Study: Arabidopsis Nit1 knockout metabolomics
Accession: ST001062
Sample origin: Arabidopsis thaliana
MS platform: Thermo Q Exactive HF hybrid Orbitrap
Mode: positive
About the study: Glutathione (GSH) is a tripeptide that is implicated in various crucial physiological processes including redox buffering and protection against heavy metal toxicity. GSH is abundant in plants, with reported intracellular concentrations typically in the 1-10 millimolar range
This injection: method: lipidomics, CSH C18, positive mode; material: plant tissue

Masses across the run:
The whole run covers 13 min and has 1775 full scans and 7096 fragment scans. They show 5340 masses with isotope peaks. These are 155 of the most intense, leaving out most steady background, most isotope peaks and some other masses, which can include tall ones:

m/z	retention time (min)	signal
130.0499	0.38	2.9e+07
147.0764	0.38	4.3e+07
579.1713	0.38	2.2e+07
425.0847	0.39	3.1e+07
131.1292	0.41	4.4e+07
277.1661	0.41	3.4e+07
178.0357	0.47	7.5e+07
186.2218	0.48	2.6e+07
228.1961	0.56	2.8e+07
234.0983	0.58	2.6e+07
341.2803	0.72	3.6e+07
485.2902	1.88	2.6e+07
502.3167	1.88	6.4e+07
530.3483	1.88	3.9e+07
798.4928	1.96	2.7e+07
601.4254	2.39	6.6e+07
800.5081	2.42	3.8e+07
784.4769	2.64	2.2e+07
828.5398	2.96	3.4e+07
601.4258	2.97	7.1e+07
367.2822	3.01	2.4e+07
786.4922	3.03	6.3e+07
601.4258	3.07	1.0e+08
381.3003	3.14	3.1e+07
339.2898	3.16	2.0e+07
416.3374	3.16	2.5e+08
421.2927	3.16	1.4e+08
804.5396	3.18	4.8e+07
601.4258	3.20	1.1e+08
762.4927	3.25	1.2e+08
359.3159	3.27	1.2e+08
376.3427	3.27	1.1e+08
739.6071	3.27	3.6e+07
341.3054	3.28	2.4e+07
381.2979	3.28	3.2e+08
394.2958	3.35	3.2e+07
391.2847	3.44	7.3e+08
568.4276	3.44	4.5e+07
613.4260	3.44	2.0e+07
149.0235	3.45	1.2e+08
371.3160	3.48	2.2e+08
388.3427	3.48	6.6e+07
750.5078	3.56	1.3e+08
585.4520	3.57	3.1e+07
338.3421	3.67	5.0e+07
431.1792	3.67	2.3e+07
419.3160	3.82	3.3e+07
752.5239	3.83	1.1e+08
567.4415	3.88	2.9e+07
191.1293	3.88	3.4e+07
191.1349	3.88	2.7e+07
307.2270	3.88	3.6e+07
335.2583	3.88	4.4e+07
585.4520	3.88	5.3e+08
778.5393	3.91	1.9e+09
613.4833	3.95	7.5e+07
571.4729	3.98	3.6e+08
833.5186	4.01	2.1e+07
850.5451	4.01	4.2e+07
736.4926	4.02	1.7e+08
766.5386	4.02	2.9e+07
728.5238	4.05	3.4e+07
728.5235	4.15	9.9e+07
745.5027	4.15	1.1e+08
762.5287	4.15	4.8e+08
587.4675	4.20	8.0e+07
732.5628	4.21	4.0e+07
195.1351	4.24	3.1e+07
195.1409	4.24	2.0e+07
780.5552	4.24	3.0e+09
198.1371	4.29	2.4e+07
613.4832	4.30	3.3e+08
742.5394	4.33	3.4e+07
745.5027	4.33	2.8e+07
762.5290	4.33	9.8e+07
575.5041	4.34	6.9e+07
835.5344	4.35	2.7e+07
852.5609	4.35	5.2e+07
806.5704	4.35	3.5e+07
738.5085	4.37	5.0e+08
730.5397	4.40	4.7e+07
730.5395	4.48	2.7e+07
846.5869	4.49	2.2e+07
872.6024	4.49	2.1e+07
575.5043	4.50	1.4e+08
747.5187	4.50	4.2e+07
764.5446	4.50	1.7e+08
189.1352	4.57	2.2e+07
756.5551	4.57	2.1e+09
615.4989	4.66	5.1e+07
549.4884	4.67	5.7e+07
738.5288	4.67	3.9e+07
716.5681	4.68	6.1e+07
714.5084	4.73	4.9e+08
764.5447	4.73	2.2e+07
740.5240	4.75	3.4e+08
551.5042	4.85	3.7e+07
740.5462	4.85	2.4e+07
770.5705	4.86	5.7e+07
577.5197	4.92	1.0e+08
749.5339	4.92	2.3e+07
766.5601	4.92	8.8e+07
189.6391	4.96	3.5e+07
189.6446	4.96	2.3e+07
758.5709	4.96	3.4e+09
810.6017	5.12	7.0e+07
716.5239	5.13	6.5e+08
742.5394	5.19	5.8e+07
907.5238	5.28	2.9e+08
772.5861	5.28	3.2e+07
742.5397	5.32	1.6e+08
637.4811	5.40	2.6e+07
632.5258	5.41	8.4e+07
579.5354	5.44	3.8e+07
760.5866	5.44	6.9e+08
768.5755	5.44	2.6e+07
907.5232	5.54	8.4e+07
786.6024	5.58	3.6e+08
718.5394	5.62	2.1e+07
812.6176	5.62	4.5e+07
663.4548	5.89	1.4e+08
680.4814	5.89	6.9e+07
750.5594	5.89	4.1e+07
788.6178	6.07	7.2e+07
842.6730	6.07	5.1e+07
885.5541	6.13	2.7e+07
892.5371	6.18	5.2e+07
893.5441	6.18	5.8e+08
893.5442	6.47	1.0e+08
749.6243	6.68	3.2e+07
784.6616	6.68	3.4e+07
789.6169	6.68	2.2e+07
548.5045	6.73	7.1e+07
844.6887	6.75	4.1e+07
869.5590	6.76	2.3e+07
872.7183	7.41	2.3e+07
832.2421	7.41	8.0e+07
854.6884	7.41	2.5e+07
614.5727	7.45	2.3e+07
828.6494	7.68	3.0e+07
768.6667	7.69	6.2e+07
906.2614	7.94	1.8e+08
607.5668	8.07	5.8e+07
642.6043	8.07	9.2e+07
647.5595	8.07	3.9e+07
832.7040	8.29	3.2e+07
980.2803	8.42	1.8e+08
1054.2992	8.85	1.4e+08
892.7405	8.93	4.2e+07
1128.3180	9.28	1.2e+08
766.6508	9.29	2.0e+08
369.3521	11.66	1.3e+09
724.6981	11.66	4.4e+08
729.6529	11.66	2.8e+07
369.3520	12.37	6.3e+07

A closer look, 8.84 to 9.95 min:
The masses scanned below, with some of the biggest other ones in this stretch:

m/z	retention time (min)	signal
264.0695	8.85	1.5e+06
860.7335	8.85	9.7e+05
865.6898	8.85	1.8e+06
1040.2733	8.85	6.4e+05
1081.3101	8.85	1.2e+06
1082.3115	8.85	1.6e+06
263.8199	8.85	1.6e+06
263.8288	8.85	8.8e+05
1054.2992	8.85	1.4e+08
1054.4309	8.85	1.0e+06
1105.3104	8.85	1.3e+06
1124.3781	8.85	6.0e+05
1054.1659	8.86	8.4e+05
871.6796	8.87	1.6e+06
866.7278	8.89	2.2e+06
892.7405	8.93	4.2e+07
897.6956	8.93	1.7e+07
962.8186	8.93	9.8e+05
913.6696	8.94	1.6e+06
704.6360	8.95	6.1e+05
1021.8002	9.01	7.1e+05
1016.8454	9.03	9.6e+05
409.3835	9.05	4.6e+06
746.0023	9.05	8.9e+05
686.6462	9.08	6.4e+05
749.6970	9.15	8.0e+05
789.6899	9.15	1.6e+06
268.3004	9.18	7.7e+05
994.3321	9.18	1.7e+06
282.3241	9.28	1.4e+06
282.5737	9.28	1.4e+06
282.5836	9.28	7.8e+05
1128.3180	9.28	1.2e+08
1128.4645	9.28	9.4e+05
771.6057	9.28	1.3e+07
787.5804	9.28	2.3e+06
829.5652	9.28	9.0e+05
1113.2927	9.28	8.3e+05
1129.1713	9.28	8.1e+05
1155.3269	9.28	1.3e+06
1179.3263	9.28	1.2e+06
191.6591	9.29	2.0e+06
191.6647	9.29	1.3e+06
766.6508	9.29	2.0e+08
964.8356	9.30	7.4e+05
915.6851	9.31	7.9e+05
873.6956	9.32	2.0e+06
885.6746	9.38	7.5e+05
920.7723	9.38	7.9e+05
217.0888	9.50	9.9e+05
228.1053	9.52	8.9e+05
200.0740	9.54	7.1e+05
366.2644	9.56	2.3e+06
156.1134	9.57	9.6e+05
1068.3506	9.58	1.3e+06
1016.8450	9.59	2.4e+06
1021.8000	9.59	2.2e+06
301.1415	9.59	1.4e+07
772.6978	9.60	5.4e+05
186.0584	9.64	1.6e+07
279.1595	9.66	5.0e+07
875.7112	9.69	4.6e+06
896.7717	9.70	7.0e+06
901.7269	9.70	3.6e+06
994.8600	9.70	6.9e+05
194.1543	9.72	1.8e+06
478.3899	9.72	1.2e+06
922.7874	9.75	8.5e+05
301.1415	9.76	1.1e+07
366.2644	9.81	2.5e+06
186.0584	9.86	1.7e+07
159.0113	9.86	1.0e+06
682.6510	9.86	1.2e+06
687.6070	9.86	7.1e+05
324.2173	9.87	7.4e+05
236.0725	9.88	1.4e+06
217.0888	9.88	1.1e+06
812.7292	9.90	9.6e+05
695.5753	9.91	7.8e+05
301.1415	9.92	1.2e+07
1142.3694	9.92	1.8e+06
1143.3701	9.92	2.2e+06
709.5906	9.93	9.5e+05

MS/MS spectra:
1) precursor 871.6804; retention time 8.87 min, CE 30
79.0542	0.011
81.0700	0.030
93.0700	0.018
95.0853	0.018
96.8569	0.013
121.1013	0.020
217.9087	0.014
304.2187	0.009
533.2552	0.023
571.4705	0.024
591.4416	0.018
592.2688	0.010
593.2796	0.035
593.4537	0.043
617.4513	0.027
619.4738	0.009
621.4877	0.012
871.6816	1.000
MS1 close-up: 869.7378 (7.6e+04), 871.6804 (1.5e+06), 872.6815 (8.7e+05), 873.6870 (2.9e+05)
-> Best ion formula, uncertain: C55H92NaO6+.
Peak assignments:
  79.0542 = C6H7+
  81.0700 = C6H9+
  93.0700 = C7H9+
  95.0853 = C7H11+
  121.1013 = C9H13+
  304.2187 = C23H28+•
  571.4705 = C35H64NaO4+
  591.4416 = C39H59O4+
  593.4537 = C37H62NaO4+
  619.4738 = C41H63O4+
  871.6816 = C55H92NaO6+ precursor

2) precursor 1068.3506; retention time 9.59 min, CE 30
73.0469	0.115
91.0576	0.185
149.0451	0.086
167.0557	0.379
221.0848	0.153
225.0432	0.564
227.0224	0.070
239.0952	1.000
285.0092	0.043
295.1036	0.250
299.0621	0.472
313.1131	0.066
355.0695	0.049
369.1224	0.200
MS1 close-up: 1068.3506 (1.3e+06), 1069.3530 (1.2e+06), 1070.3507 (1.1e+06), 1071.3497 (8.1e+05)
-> Reads as siloxane background ion.

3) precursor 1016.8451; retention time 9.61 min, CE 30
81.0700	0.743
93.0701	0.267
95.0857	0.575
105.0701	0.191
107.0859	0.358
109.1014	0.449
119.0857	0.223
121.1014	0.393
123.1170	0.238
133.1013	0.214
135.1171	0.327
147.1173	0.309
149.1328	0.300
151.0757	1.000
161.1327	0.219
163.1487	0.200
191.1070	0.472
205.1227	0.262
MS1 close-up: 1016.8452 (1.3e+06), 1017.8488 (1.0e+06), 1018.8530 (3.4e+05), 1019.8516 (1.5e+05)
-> Small ions: 163.1487 C12H19+, 161.1327 C12H17+, 151.0757 C9H11O2+, 149.1328 C11H17+, 147.1173 C11H15+, 135.1171 C10H15+, 133.1013 C10H13+, 123.1170 C9H15+, 121.1014 C9H13+, 119.0857 C9H11+, 109.1014 C8H13+, 107.0859 C8H11+, 105.0701 C8H9+, 95.0857 C7H11+, 93.0701 C7H9+, 81.0700 C6H9+.

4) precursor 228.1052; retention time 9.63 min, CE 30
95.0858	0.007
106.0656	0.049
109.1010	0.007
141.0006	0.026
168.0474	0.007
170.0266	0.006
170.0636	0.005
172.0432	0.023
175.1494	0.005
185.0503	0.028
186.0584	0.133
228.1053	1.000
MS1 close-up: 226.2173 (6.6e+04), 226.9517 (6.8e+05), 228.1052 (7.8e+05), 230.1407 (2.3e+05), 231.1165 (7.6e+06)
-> Formula candidates: C11H18NO2S+ 0.81. The first would be C11H17NO2S as [M+H]+. If C11H18NO2S+: assigned ions: 186.0584 C8H12NO2S+, 172.0432 C7H10NO2S+, 170.0636 C8H12NOS+, 170.0266 C7H8NO2S+, 168.0474 C8H10NOS+, 141.0006 C6H5O2S+, 109.1010 C8H13+, 106.0656 C7H8N+, 95.0858 C7H11+. Losses from the precursor: C3H6 to 186.0584, C4H8 to 172.0432.

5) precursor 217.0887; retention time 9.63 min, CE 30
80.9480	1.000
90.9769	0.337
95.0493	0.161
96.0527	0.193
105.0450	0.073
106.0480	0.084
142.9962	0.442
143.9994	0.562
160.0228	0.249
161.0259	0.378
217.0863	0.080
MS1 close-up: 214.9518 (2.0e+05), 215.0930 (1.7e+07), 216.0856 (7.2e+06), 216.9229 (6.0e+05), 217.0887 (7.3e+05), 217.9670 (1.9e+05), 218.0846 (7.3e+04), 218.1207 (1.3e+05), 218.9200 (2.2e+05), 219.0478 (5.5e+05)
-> Losses from the precursor: C4H8 to 161.0259. Small ions: 95.0493 C6H7O+.

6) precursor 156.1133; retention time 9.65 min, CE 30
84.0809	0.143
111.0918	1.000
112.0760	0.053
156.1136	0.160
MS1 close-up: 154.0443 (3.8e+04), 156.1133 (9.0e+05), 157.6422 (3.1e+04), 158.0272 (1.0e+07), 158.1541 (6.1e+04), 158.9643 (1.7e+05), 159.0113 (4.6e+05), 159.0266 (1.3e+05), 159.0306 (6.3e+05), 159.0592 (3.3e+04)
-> Ion C7H14N3O+, likely [M+H]+ of C7H13N3O; structure open.
Peak assignments:
  84.0809 = C5H10N+ (C2H4N2O lost)
  111.0918 = C6H11N2+ (CH3NO lost)
  112.0760 = C6H10NO+ (CH4N2 lost)
  156.1136 = C7H14N3O+ precursor

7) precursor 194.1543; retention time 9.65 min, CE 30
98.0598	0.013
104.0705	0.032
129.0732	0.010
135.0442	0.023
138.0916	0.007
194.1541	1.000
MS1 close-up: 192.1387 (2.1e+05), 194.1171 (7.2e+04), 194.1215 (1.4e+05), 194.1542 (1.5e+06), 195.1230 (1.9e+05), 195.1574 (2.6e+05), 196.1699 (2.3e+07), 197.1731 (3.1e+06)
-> Losses from the precursor: C4H8 to 138.0916. Small ions: 138.0916 C8H12NO+, 98.0598 C5H8NO+.

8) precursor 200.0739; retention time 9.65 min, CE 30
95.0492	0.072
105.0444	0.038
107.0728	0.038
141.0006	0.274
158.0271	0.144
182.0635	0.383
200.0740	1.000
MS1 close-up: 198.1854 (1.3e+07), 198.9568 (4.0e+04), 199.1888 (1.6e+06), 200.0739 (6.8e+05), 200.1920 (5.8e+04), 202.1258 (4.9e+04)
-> Best ion formula, uncertain: C9H14NO2S+.
Peak assignments:
  95.0492 = C6H7O+
  141.0006 = C6H5O2S+ (C3H9N lost)
  158.0271 = C6H8NO2S+ (C3H6 lost)
  182.0635 = C9H12NOS+ (H2O lost)
  200.0740 = C9H14NO2S+ precursor

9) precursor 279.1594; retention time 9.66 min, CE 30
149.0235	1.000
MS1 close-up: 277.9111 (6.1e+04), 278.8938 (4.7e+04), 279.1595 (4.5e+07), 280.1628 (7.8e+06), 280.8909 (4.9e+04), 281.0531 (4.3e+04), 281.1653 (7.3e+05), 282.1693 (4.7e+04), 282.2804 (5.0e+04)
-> [M+H]+ of C16H22O4; a weak lead is Dibutyl phthalate, CCCCOC(=O)c1ccccc1C(=O)OCCCC or something close to it.
Peak assignments:
  149.0235 = C8H5O3+
Structure candidates for C16H22O4 [M+H]+, most likely first:
  Dibutyl phthalate, CCCCOC(=O)c1ccccc1C(=O)OCCCC 0.48
  Diisobutyl phthalate, CC(C)COC(=O)c1ccccc1C(=O)OCC(C)C 0.07
  Octyl hydrogen phthalate, CCCCCCCCOC(=O)c1ccccc1C(=O)O 0.05
  MEHP, CCCCC(CC)COC(=O)c1ccccc1C(=O)O 0.04
  none of these 0.36

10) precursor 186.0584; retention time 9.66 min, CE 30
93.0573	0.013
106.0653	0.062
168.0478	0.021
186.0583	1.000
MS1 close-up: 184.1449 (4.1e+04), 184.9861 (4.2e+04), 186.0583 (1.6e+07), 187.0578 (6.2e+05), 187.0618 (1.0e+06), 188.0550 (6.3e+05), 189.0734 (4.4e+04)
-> Best ion formula, uncertain: C8H12NO2S+. This spectrum alone may not be enough to confirm it.
Peak assignments:
  93.0573 = C6H7N+•
  106.0653 = C7H8N+ (CH4O2S lost)
  168.0478 = C8H10NOS+ (H2O lost)
  186.0583 = C8H12NO2S+ precursor

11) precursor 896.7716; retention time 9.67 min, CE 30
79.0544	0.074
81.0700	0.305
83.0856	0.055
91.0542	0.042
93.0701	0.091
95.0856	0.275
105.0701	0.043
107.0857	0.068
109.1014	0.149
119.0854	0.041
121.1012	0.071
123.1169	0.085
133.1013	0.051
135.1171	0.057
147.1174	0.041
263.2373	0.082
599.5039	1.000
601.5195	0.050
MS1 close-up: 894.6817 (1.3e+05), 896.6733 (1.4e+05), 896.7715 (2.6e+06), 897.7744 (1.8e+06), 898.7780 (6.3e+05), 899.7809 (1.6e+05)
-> [M+NH4]+ of TG 54:6, C57H98O6 (rule-based lipid annotation).
Peak assignments:
  79.0544 = C6H7+
  81.0700 = C6H9+
  83.0856 = C6H11+
  91.0542 = C7H7+
  93.0701 = C7H9+
  95.0856 = C7H11+
  105.0701 = C8H9+
  107.0857 = C8H11+
  109.1014 = C8H13+
  119.0854 = C9H11+
  121.1012 = C9H13+
  123.1169 = C9H15+
  133.1013 = C10H13+
  135.1171 = C10H15+
  147.1174 = C11H15+
  263.2373 = C18H31O+
  599.5039 = C39H67O4+
  601.5195 = C39H69O4+

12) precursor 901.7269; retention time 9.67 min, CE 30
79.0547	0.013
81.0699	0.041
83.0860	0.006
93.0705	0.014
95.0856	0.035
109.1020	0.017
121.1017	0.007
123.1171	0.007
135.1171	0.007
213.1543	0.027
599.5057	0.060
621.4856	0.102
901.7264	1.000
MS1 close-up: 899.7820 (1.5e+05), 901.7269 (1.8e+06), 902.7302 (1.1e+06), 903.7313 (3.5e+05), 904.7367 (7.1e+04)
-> Comes out with scan 11, and the two masses fit one molecule, C57H98O6, as [M+NH4]+ there and [M+Na]+ here. The ion is then C57H98NaO6+.
Peak assignments:
  79.0547 = C6H7+
  81.0699 = C6H9+
  83.0860 = C6H11+
  93.0705 = C7H9+
  95.0856 = C7H11+
  109.1020 = C8H13+
  121.1017 = C9H13+
  123.1171 = C9H15+
  135.1171 = C10H15+
  599.5057 = C39H67O4+
  621.4856 = C39H66NaO4+
  901.7264 = C57H98NaO6+ precursor

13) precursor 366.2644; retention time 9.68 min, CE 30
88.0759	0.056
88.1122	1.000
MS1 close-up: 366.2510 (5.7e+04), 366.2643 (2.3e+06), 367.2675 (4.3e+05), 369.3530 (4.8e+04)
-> Best ion formula, uncertain: C21H36NO4+.
Peak assignments:
  88.0759 = C4H10NO+
  88.1122 = C5H14N+

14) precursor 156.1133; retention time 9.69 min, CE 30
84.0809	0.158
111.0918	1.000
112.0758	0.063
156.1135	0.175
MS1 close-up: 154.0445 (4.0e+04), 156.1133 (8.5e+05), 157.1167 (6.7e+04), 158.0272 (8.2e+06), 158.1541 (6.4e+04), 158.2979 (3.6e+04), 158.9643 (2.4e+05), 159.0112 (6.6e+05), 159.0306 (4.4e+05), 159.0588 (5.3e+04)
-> Ion C7H14N3O+, likely [M+H]+ of C7H13N3O; structure open. Class: Carboxylic acids and derivatives.
Peak assignments:
  84.0809 = C5H10N+ (C2H4N2O lost)
  111.0918 = C6H11N2+ (CH3NO lost)
  112.0758 = C6H10NO+ (CH4N2 lost)
  156.1135 = C7H14N3O+ precursor

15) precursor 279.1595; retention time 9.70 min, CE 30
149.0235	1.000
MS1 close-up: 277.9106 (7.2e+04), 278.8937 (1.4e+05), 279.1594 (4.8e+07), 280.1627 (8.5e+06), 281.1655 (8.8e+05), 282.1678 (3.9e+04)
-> [M+H]+ of C16H22O4; a weak lead is Dibutyl phthalate, CCCCOC(=O)c1ccccc1C(=O)OCCCC or something close to it.
Peak assignments:
  149.0235 = C8H5O3+
Structure candidates for C16H22O4 [M+H]+, most likely first:
  Dibutyl phthalate, CCCCOC(=O)c1ccccc1C(=O)OCCCC 0.48
  Diisobutyl phthalate, CC(C)COC(=O)c1ccccc1C(=O)OCC(C)C 0.07
  Octyl hydrogen phthalate, CCCCCCCCOC(=O)c1ccccc1C(=O)O 0.05
  MEHP, CCCCC(CC)COC(=O)c1ccccc1C(=O)O 0.04
  none of these 0.36

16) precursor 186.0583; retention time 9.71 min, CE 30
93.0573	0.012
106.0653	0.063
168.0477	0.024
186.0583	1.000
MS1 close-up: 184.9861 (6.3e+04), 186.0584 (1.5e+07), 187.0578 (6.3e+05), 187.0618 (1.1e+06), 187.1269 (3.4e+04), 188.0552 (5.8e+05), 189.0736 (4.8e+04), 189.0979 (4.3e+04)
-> Best ion formula, uncertain: C8H12NO2S+. This spectrum alone may not be enough to confirm it.
Peak assignments:
  93.0573 = C6H7N+•
  106.0653 = C7H8N+ (CH4O2S lost)
  168.0477 = C8H10NOS+ (H2O lost)
  186.0583 = C8H12NO2S+ precursor

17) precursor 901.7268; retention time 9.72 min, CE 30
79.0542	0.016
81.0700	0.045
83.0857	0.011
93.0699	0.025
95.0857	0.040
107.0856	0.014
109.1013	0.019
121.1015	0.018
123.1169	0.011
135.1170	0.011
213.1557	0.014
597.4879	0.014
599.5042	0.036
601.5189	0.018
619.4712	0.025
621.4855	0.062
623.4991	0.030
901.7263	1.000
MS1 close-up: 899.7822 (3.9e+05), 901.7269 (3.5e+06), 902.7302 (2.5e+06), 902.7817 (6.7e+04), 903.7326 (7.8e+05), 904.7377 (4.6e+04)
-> Appears at about the same time as scan 11, and together they fit one molecule, C57H98O6, as [M+NH4]+ there and [M+Na]+ here. The ion is then C57H98NaO6+.
Peak assignments:
  79.0542 = C6H7+
  81.0700 = C6H9+
  83.0857 = C6H11+
  93.0699 = C7H9+
  95.0857 = C7H11+
  107.0856 = C8H11+
  109.1013 = C8H13+
  121.1015 = C9H13+
  123.1169 = C9H15+
  135.1170 = C10H15+
  599.5042 = C39H67O4+
  621.4855 = C39H66NaO4+
  901.7263 = C57H98NaO6+ precursor

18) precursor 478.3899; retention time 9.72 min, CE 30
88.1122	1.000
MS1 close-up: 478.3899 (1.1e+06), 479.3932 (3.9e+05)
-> Best ion formula, uncertain: C29H52NO4+. Class: Steroids and steroid derivatives.
Peak assignments:
  88.1122 = C5H14N+

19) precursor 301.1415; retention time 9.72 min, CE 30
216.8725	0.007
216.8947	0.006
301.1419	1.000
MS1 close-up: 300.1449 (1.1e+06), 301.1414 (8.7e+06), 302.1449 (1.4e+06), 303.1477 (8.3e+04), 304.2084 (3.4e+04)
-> Best ion formula, uncertain: C16H22NaO4+. This scan alone may not settle the call.

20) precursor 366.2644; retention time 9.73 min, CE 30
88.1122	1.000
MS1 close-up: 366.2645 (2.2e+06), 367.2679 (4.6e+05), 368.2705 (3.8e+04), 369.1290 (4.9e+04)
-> Best ion formula, uncertain: C21H36NO4+.
Peak assignments:
  88.1122 = C5H14N+

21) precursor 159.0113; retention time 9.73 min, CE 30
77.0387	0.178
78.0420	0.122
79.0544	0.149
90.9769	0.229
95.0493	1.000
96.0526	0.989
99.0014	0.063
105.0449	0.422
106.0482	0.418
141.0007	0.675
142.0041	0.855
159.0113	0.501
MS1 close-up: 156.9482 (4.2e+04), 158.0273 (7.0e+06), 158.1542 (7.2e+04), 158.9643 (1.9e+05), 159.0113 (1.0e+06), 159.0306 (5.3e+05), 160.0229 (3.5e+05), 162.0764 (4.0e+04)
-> [M+H]+ of C6H6O3S: Benzenesulfonic acid, O=S(=O)(O)c1ccccc1. Some main peaks are unassigned, so the spectrum may be mixed.

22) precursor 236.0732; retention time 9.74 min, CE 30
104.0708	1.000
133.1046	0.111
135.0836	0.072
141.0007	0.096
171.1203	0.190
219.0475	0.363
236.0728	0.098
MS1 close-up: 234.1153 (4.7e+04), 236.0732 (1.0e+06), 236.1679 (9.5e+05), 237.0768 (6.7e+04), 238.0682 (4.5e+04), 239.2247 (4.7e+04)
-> Losses from the precursor: NH3 to 219.0475. Small ions: 104.0708 C4H10NO2+.

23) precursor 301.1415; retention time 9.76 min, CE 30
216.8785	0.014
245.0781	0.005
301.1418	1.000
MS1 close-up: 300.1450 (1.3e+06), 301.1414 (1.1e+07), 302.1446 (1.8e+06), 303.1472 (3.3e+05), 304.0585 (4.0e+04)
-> Best ion formula, uncertain: C16H22NaO4+.

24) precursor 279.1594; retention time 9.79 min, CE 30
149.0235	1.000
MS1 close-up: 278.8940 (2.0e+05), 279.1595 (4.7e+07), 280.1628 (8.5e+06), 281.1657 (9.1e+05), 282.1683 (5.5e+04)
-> [M+H]+ of C16H22O4; a weak lead is Dibutyl phthalate, CCCCOC(=O)c1ccccc1C(=O)OCCCC or something close to it. Class: Benzene and substituted derivatives.
Peak assignments:
  149.0235 = C8H5O3+
Structure candidates for C16H22O4 [M+H]+, most likely first:
  Dibutyl phthalate, CCCCOC(=O)c1ccccc1C(=O)OCCCC 0.48
  Diisobutyl phthalate, CC(C)COC(=O)c1ccccc1C(=O)OCC(C)C 0.07
  Octyl hydrogen phthalate, CCCCCCCCOC(=O)c1ccccc1C(=O)O 0.05
  none of these 0.40

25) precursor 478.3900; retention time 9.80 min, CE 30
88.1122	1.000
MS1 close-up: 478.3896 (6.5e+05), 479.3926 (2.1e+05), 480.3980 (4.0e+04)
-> Ion formula C29H52NO4+; adduct and structure open.
Peak assignments:
  88.1122 = C5H14N+

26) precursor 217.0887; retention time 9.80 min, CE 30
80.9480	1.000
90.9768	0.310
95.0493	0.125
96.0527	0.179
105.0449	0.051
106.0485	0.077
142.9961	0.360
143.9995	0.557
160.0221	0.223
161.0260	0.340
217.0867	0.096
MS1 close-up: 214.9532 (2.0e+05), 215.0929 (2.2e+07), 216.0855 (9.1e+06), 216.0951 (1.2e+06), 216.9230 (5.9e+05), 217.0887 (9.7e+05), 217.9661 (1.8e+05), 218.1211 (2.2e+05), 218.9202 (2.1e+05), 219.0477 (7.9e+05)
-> Losses from the precursor: C4H8 to 161.0260. Small ions: 95.0493 C6H7O+.

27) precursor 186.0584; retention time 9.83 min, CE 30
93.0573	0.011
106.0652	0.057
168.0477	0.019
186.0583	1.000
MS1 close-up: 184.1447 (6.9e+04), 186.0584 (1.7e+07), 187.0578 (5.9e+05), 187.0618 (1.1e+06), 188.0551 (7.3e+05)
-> Best ion formula, uncertain: C8H12NO2S+. This spectrum alone may not be enough to confirm it.
Peak assignments:
  93.0573 = C6H7N+•
  106.0652 = C7H8N+ (CH4O2S lost)
  168.0477 = C8H10NOS+ (H2O lost)
  186.0583 = C8H12NO2S+ precursor

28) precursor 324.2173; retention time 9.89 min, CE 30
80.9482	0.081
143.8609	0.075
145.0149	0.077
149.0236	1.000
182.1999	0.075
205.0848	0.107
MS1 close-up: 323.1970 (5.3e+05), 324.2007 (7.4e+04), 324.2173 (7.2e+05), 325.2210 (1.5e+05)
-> Ion C18H30NO4+, likely [M+NH4]+ of C18H26O4; structure open.
Peak assignments:
  149.0236 = C8H5O3+
Structure candidates for C18H26O4 [M+NH4]+, most likely first:
  1-O-butyl 2-O-hexyl benzene-1,2-dicarboxylate, CCCCCCOC(=O)c1ccccc1C(=O)OCCCC 0.12
  none of these 0.88

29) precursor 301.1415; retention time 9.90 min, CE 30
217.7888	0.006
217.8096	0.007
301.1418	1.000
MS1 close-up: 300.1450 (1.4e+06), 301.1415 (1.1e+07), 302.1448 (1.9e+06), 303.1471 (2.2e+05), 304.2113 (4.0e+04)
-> Ion formula C16H22NaO4+; adduct and structure open. Another ion of the same compound would help confirm this.

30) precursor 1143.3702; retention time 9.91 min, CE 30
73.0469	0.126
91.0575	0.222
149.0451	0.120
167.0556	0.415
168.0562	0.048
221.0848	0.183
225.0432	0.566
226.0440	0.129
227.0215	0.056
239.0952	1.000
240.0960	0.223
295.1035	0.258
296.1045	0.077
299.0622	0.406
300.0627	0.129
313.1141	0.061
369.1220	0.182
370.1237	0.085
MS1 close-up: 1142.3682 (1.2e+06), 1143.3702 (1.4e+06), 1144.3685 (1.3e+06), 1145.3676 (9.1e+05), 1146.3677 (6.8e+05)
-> Reads as siloxane background ion.

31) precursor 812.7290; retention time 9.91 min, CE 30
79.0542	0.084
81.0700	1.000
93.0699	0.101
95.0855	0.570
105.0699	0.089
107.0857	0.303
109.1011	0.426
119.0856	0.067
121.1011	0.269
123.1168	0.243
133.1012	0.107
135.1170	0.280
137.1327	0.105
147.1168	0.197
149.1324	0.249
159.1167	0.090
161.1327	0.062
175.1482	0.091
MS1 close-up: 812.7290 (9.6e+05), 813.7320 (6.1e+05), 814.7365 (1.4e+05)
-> Best ion formula, uncertain: C56H94NO2+.
Peak assignments:
  79.0542 = C6H7+
  81.0700 = C6H9+
  93.0699 = C7H9+
  95.0855 = C7H11+
  105.0699 = C8H9+
  107.0857 = C8H11+
  109.1011 = C8H13+
  119.0856 = C9H11+
  121.1011 = C9H13+
  123.1168 = C9H15+
  133.1012 = C10H13+
  135.1170 = C10H15+
  137.1327 = C10H17+
  147.1168 = C11H15+
  149.1324 = C11H17+
  159.1167 = C12H15+
  161.1327 = C12H17+
  175.1482 = C13H19+

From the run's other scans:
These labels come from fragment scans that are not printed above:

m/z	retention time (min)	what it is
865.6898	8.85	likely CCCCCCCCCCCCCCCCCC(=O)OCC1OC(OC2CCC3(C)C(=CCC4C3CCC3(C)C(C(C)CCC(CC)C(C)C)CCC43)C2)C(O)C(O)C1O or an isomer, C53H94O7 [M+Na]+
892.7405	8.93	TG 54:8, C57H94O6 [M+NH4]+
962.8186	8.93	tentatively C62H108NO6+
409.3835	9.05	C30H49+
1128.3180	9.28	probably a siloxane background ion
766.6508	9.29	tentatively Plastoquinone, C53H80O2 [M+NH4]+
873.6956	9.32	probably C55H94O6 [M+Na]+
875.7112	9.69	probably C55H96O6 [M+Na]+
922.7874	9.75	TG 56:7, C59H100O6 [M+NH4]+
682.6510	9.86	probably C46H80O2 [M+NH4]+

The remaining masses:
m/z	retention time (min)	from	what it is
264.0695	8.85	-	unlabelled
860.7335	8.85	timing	probably [M+NH4]+ of the molecule that gives 865.6898 (C53H94O7)
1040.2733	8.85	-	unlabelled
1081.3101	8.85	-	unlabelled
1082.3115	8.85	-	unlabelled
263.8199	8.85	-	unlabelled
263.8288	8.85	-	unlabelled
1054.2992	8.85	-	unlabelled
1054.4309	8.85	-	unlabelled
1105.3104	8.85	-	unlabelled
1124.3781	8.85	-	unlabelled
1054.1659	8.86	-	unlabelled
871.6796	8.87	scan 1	tentatively C55H92NaO6+
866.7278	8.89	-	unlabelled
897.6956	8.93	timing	probably [M+Na]+ of the molecule that gives 892.7405 (TG 54:8)
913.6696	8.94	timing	probably [M+K]+ of the molecule that gives 892.7405 (TG 54:8)
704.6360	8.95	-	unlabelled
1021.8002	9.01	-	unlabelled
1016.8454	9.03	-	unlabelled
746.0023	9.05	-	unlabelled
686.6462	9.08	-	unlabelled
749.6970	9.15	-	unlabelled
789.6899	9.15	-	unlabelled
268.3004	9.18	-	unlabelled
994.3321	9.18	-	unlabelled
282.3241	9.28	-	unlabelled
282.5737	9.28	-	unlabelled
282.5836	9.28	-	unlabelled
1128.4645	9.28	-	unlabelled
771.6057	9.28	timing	probably [M+Na]+ of the molecule that gives 766.6508 (tentatively Plastoquinone)
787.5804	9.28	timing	probably [M+K]+ of the molecule that gives 766.6508 (tentatively Plastoquinone)
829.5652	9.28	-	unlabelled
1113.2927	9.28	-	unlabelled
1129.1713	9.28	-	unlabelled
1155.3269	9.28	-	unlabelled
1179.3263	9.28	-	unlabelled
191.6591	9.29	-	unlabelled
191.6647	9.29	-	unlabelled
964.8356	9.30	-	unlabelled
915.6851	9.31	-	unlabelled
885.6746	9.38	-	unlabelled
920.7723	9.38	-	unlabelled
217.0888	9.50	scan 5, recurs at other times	unlabelled (perhaps background, or a peak's tail)
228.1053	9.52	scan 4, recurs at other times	unlabelled (perhaps background, or a peak's tail)
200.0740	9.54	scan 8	tentatively C9H14NO2S+
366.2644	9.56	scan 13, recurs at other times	tentatively C21H36NO4+ (perhaps background, or a peak's tail)
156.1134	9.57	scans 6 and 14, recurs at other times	probably C7H13N3O [M+H]+ (perhaps background, or a peak's tail)
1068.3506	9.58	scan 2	probably a siloxane background ion
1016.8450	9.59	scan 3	unlabelled
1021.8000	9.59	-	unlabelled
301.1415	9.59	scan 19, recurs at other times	tentatively C16H22NaO4+ (perhaps background, or a peak's tail)
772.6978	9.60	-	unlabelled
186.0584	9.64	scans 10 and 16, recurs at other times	tentatively C8H12NO2S+ (perhaps background, or a peak's tail)
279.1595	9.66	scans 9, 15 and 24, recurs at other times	tentatively Dibutyl phthalate or an isomer, C16H22O4 [M+H]+, usually a lab contaminant (perhaps background, or a peak's tail)
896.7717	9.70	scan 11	TG 54:6, C57H98O6 [M+NH4]+
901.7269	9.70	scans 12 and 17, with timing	probably [M+Na]+ of the molecule that gives 896.7717 (TG 54:6)
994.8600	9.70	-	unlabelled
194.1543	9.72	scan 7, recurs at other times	unlabelled (perhaps background, or a peak's tail)
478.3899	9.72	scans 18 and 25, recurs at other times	tentatively C29H52NO4+ (perhaps background, or a peak's tail)
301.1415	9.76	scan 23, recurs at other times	tentatively C16H22NaO4+ (perhaps background, or a peak's tail)
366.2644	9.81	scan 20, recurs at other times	tentatively C21H36NO4+ (perhaps background, or a peak's tail)
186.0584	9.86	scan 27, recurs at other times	tentatively C8H12NO2S+ (perhaps background, or a peak's tail)
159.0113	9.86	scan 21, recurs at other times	likely Benzenesulfonic acid, C6H6O3S [M+H]+ (the spectrum may be mixed), usually a lab contaminant (perhaps background, or a peak's tail)
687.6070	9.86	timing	probably [M+Na]+ of the molecule that gives 682.6510 (C46H80O2)
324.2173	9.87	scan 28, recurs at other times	probably C18H26O4 [M+NH4]+ (perhaps background, or a peak's tail)
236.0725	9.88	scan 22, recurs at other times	unlabelled (perhaps background, or a peak's tail)
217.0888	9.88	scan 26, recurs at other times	unlabelled (perhaps background, or a peak's tail)
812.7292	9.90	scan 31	tentatively C56H94NO2+
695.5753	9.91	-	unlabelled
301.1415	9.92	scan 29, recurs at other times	probably C16H22NaO4+ (perhaps background, or a peak's tail)
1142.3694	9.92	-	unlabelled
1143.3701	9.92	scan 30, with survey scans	probably an isotope peak of 1142.3694
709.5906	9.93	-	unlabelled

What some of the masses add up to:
- At 8.85 min, 2 masses probably come from one molecule, likely CCCCCCCCCCCCCCCCCC(=O)OCC1OC(OC2CCC3(C)C(=CCC4C3CCC3(C)C(C(C)CCC(CC)C(C)C)CCC43)C2)C(O)C(O)C1O or an isomer (C53H94O7): 865.6898 [M+Na]+ and 860.7335 [M+NH4]+.
- At 8.93 min, 3 masses probably come from one molecule, TG 54:8 (C57H94O6): 892.7405 [M+NH4]+, 897.6956 [M+Na]+ and 913.6696 [M+K]+.
- At 9.29 min, 3 masses probably come from one molecule, tentatively Plastoquinone (C53H80O2): 766.6508 [M+NH4]+, 771.6057 [M+Na]+ and 787.5804 [M+K]+.
- At 9.70 min, 2 masses probably come from one molecule, TG 54:6 (C57H98O6): 896.7717 [M+NH4]+ and 901.7269 [M+Na]+.
- At 9.86 min, 2 masses probably come from one molecule, C46H80O2: 682.6510 [M+NH4]+ and 687.6070 [M+Na]+.